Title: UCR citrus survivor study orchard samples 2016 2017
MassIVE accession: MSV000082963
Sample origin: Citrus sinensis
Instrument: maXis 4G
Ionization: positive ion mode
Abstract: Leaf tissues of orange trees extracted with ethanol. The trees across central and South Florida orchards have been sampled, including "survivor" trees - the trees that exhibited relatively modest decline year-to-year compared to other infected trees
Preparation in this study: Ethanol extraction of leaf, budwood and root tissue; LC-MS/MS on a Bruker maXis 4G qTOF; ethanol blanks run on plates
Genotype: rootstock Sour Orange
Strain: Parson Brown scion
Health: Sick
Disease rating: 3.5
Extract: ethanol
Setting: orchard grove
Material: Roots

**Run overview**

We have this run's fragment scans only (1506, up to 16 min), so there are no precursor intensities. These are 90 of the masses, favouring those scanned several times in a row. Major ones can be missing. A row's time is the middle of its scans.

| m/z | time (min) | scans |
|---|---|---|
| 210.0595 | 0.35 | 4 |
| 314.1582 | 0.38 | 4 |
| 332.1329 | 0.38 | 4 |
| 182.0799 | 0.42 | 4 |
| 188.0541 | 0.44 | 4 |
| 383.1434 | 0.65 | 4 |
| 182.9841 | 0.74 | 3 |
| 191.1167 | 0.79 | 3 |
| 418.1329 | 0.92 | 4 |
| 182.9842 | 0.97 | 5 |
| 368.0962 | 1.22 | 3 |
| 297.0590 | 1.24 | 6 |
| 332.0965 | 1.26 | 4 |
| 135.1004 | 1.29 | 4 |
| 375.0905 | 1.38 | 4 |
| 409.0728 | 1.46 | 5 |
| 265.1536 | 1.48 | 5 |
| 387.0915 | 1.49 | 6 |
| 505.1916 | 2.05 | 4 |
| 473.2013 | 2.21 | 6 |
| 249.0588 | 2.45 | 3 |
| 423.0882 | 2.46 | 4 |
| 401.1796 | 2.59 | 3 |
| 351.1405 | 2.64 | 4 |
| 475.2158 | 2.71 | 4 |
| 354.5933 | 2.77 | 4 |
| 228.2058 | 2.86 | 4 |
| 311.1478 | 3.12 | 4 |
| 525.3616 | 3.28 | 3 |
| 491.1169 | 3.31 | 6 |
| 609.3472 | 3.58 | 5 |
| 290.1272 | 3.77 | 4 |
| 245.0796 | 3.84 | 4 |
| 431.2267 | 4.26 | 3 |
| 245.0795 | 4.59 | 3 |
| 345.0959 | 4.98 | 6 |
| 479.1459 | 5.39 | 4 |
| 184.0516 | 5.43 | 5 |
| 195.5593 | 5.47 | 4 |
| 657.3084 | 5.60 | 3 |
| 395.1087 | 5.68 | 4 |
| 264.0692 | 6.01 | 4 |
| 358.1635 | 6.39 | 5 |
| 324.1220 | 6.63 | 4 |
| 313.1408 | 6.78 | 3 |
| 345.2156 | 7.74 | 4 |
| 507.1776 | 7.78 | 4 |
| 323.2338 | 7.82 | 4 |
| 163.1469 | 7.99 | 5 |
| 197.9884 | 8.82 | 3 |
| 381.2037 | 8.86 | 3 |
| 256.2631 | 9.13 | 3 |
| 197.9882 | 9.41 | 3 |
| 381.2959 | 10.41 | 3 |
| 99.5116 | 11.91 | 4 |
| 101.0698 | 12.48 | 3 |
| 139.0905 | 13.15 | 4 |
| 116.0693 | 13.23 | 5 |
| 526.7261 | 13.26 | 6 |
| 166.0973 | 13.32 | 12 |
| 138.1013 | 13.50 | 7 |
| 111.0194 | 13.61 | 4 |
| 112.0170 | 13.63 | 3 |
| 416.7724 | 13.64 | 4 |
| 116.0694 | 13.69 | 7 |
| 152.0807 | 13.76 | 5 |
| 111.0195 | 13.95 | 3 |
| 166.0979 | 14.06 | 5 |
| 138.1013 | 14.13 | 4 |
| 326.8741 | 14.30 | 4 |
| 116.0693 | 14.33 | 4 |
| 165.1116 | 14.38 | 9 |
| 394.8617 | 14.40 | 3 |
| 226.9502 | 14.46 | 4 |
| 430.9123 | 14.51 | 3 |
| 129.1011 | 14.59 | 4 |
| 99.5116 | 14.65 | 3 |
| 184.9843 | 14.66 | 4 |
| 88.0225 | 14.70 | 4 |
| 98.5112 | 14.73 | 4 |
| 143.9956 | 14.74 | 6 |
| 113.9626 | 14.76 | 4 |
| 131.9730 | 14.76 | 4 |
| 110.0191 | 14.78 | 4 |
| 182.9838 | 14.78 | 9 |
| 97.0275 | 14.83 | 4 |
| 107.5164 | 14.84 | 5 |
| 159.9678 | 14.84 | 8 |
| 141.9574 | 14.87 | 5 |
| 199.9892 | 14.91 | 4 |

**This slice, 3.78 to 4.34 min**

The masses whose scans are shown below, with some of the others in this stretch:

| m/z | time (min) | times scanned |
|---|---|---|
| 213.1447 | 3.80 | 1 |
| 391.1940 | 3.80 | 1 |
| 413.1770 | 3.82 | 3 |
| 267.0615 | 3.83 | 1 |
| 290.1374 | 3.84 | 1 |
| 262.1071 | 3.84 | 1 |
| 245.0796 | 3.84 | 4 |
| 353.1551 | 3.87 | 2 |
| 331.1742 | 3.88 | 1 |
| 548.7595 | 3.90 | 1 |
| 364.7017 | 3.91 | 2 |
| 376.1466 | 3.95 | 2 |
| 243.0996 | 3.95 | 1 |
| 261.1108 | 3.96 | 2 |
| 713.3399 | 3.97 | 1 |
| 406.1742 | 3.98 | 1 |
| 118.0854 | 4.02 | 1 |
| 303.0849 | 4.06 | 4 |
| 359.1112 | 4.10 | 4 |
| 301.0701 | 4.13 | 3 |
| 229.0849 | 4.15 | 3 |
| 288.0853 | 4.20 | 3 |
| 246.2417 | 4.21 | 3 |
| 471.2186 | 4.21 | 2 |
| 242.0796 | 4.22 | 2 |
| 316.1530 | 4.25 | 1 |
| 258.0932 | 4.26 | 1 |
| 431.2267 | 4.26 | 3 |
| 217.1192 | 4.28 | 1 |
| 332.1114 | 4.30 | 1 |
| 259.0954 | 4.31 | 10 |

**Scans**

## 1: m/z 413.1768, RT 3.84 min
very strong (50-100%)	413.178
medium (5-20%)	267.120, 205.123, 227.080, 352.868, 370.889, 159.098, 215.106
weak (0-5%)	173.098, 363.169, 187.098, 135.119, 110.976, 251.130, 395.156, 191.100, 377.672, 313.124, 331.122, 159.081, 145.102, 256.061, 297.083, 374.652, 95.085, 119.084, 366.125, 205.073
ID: Ion formula probably C20H29O9+. A better scan would help confirm this.

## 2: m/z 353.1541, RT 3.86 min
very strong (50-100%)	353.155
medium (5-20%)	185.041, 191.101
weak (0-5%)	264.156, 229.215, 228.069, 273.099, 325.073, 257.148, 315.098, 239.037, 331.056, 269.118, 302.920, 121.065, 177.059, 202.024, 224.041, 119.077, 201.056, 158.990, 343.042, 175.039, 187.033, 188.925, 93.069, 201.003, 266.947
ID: Ion formula probably C16H26NaO7+. Another ion of the same compound would help confirm this.

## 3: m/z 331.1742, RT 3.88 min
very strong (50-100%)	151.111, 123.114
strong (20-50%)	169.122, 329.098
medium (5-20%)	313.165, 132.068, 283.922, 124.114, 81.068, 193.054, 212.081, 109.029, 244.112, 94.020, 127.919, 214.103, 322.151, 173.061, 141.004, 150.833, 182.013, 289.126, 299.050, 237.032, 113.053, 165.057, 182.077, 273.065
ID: Ion C16H27O7+, likely [M+H]+ of C16H26O7; structure open. Confidence 0.80.
Chance of each structure for C16H26O7 [M+H]+: Picrocrocin, CC1=C(C=O)C(C)(C)CC(OC2OC(CO)C(O)C(O)C2O)C1 11%; Schizonepetoside C, CC(COC1OC(CO)C(O)C(O)C1O)=C1CCC(C)CC1=O 8%; CC1=CC(=O)CC(C)(C)C1COCC1OC(O)C(O)C(O)C1O 7%; other 74%
Fragment ions: 289.126 C13H21O7+; 169.122 C10H17O2+; 151.111 C10H15O+; 123.114 C9H15+

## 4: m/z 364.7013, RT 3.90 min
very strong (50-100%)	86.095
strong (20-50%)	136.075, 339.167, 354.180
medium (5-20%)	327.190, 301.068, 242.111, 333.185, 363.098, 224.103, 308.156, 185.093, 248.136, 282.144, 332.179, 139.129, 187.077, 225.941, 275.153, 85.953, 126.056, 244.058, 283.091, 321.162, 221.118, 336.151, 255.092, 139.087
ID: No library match. Formula: undetermined. Fragments with one fitting formula: 139.087 C7H11N2O+, 136.075 C8H10NO+, 86.095 C5H12N+. Possible markers: 136.075 (tyrosine immonium), 86.095 (leucine or isoleucine immonium).

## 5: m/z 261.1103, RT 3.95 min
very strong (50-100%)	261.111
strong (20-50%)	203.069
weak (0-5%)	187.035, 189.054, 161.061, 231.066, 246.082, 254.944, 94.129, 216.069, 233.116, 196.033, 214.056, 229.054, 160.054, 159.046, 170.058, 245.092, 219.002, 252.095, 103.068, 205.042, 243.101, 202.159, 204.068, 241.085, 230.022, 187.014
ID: Ion formula C15H17O4+; adduct and structure open. A better scan would help confirm this. Confidence 0.94.
Fragment ions: 261.111 C15H17O4+ (precursor); 243.101 C15H15O3+; 233.116 C14H17O3+; 203.069 C12H11O3+; 189.054 C11H9O3+

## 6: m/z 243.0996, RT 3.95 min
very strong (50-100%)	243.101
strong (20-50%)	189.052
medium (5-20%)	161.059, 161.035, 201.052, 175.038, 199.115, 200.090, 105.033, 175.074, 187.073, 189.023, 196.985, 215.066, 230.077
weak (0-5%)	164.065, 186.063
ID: Ion formula C15H15O3+; adduct and structure open. A better scan would help confirm this. Confidence 0.95.
Fragment ions: 243.101 C15H15O3+ (precursor); 201.052 C12H9O3+; 189.052 C11H9O3+; 187.073 C12H11O2+; 175.074 C11H11O2+; 175.038 C10H7O3+; 161.059 C10H9O2+; 105.033 C7H5O+

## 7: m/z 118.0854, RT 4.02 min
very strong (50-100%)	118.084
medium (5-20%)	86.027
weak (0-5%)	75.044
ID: Ion formula C5H12NO2+; adduct and structure open. A better scan would help confirm this.

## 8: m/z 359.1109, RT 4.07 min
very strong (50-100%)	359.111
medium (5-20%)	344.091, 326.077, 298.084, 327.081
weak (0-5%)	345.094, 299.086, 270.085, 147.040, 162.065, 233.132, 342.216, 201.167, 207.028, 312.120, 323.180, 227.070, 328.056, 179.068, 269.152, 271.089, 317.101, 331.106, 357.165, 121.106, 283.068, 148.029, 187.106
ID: Ion formula probably C19H19O7+.

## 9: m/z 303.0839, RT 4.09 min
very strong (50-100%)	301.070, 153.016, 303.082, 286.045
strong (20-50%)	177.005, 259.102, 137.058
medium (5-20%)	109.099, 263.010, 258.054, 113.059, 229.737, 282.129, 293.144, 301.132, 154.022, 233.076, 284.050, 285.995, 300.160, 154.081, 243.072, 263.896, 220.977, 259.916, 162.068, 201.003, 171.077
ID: Ion formula C16H15O6+; adduct and structure open. A better scan would help confirm this.

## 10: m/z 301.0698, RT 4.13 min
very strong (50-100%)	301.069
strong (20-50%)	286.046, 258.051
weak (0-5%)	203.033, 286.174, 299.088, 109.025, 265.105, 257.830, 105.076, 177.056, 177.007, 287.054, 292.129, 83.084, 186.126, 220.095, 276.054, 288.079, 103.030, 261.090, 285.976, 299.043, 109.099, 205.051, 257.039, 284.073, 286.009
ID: Ion formula C16H13O6+; adduct and structure open. Confidence 1.00.
Fragment ions: 301.069 C16H13O6+ (precursor); 287.054 C15H11O6+; 203.033 C11H7O4+

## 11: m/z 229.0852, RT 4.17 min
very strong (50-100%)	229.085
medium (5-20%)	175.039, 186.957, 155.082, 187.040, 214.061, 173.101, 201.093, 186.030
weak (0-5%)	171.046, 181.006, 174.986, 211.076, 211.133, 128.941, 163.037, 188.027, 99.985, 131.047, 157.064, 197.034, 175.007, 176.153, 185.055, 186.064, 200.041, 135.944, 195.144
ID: Ion formula probably C14H13O3+.

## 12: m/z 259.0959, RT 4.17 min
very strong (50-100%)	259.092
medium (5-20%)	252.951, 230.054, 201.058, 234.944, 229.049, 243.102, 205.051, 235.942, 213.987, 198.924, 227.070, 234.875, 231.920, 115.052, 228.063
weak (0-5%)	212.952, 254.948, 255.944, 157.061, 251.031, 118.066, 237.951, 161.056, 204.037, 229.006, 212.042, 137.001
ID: Ion formula probably C15H15O4+.

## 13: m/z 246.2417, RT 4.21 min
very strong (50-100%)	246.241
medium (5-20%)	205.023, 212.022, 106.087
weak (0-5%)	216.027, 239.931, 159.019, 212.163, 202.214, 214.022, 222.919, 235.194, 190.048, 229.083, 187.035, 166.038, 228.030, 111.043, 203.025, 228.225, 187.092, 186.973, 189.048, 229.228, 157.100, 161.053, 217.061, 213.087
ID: Ion formula C14H32NO2+; adduct and structure open. A better scan would help confirm this.

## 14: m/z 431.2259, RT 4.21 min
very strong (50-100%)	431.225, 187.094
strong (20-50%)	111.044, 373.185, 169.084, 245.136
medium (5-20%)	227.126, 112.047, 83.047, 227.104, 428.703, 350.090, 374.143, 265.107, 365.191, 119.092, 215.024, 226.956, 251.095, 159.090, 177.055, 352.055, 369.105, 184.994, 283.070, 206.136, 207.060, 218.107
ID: Ion formula probably C21H35O9+. A better scan would help confirm this.

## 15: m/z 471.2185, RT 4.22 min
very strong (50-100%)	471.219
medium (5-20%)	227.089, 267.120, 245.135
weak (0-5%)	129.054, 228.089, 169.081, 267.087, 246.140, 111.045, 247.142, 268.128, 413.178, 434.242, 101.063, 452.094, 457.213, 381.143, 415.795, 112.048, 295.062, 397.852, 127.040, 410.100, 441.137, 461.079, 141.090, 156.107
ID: Ion formula probably C21H36NaO10+. Confidence 0.68.
Chance of each structure for C21H36O10 [M+Na]+: CC(O)COC(=O)CCCCC(=O)OCC(C)OC(=O)CCCCC(=O)OCC(C)O (in silico) 8%; CC(COC(=O)CCCCC(=O)OCCCO)OC(=O)CCCCC(=O)OCCCO (in silico) 4%; other 88%
Fragment ions: 471.219 C21H36NaO10+ (precursor); 169.081 C7H14NaO3+; 141.090 C8H13O2+; 129.054 C6H9O3+

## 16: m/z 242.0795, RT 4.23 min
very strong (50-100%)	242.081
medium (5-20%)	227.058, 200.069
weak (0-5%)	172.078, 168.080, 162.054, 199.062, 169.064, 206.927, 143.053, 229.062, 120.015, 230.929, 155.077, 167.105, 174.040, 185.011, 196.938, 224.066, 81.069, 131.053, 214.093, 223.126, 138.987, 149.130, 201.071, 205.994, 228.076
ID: Ion formula C14H12NO3+; adduct and structure open. A better scan would help confirm this. Confidence 0.93.
Fragment ions: 242.081 C14H12NO3+ (precursor); 200.069 C12H10NO2+; 169.064 C12H9O+; 168.080 C12H10N+; 162.054 C9H8NO2+

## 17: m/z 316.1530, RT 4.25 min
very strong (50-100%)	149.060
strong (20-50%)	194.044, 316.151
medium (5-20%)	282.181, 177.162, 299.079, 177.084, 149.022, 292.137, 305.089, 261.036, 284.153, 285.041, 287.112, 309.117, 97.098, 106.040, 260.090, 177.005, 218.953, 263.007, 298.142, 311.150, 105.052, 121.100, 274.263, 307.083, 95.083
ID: Ion formula probably C18H22NO4+. Confidence 0.68.
Chance of each structure for C18H21NO4 [M+H]+: Cephalotaxine, COC1=CC23CCCN2CCc2cc4c(cc2C3C1O)OCO4 26%; other 74%
Fragment ions: 316.151 C18H22NO4+ (precursor); 298.142 C18H20NO3+; 260.090 C14H14NO4+; 194.044 C9H8NO4+; 149.060 C9H9O2+; 149.022 C8H5O3+; 121.100 C9H13+

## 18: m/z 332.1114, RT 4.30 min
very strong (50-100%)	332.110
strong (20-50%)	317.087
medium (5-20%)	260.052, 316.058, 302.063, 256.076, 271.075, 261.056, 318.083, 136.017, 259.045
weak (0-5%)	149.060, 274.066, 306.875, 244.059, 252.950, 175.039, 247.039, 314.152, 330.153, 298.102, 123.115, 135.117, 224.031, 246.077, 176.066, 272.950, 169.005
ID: Ion C17H18NO6+, likely [M+H]+ of C17H17NO6; structure open. A better scan would help confirm this. Confidence 0.79.
Chance of each structure for C17H17NO6 [M+H]+: Atalafoline, COc1ccc2c(=O)c3c(O)c(OC)c(O)cc3n(C)c2c1OC 8%; 1,6-dihydroxy-3,4,5-trimethoxy-10-methylacridin-9-one, COc1cc(O)c2c(=O)c3ccc(O)c(OC)c3n(C)c2c1OC 7%; Citibrasine, COc1c(OC)c(OC)c2c(c1O)c(=O)c1cccc(O)c1n2C 5%; other 80%
Fragment ions: 332.110 C17H18NO6+ (precursor); 302.063 C15H12NO6+; 260.052 C13H10NO5+; 244.059 C13H10NO4+; 175.039 C10H7O3+

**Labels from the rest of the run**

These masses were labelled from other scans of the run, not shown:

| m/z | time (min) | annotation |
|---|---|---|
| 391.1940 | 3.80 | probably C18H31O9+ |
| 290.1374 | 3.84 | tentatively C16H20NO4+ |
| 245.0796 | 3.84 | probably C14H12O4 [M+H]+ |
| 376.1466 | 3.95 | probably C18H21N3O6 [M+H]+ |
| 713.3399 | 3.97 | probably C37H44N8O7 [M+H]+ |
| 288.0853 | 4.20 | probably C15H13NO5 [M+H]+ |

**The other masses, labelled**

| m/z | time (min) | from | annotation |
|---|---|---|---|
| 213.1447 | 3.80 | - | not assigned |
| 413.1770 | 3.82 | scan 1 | tentatively C20H29O9+ |
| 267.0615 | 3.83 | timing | probably [M+Na]+ of the molecule that gives 245.0796 (C14H12O4) |
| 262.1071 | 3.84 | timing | probably [M+NH4]+ of the molecule that gives 245.0796 (C14H12O4) |
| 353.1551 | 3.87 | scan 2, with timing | probably [M+Na]+ of the molecule that gives 331.1742 (C16H26O7) |
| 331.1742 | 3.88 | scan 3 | probably C16H26O7 [M+H]+ |
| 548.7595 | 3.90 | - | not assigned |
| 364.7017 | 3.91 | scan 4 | not assigned |
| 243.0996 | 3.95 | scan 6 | probably C15H15O3+ |
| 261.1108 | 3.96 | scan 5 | probably C15H17O4+ |
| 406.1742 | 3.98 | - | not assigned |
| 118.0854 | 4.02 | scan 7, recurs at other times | probably C5H12NO2+ (perhaps background, or a peak's tail) |
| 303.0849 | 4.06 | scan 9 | probably C16H15O6+ |
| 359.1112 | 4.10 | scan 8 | tentatively C19H19O7+ |
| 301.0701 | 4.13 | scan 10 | C16H13O6+ |
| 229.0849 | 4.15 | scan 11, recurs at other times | tentatively C14H13O3+ (perhaps background, or a peak's tail) |
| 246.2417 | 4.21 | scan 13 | probably C14H32NO2+ |
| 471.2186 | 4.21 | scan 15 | tentatively C21H36NaO10+ |
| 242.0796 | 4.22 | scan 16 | probably C14H12NO3+ |
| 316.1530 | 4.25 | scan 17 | tentatively C18H22NO4+ |
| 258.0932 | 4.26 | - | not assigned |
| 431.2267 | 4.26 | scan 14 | tentatively C21H35O9+ |
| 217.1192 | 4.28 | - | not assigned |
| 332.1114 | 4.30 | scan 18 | probably C17H17NO6 [M+H]+ |
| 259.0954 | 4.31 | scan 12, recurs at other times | tentatively C15H15O4+ (perhaps background, or a peak's tail) |

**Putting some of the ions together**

- At 3.84 min, 3 masses probably come from one molecule, C14H12O4: 245.0796 [M+H]+, 267.0615 [M+Na]+ and 262.1071 [M+NH4]+.
- At 3.88 min, 2 masses probably come from one molecule, C16H26O7: 331.1742 [M+H]+ and 353.1551 [M+Na]+.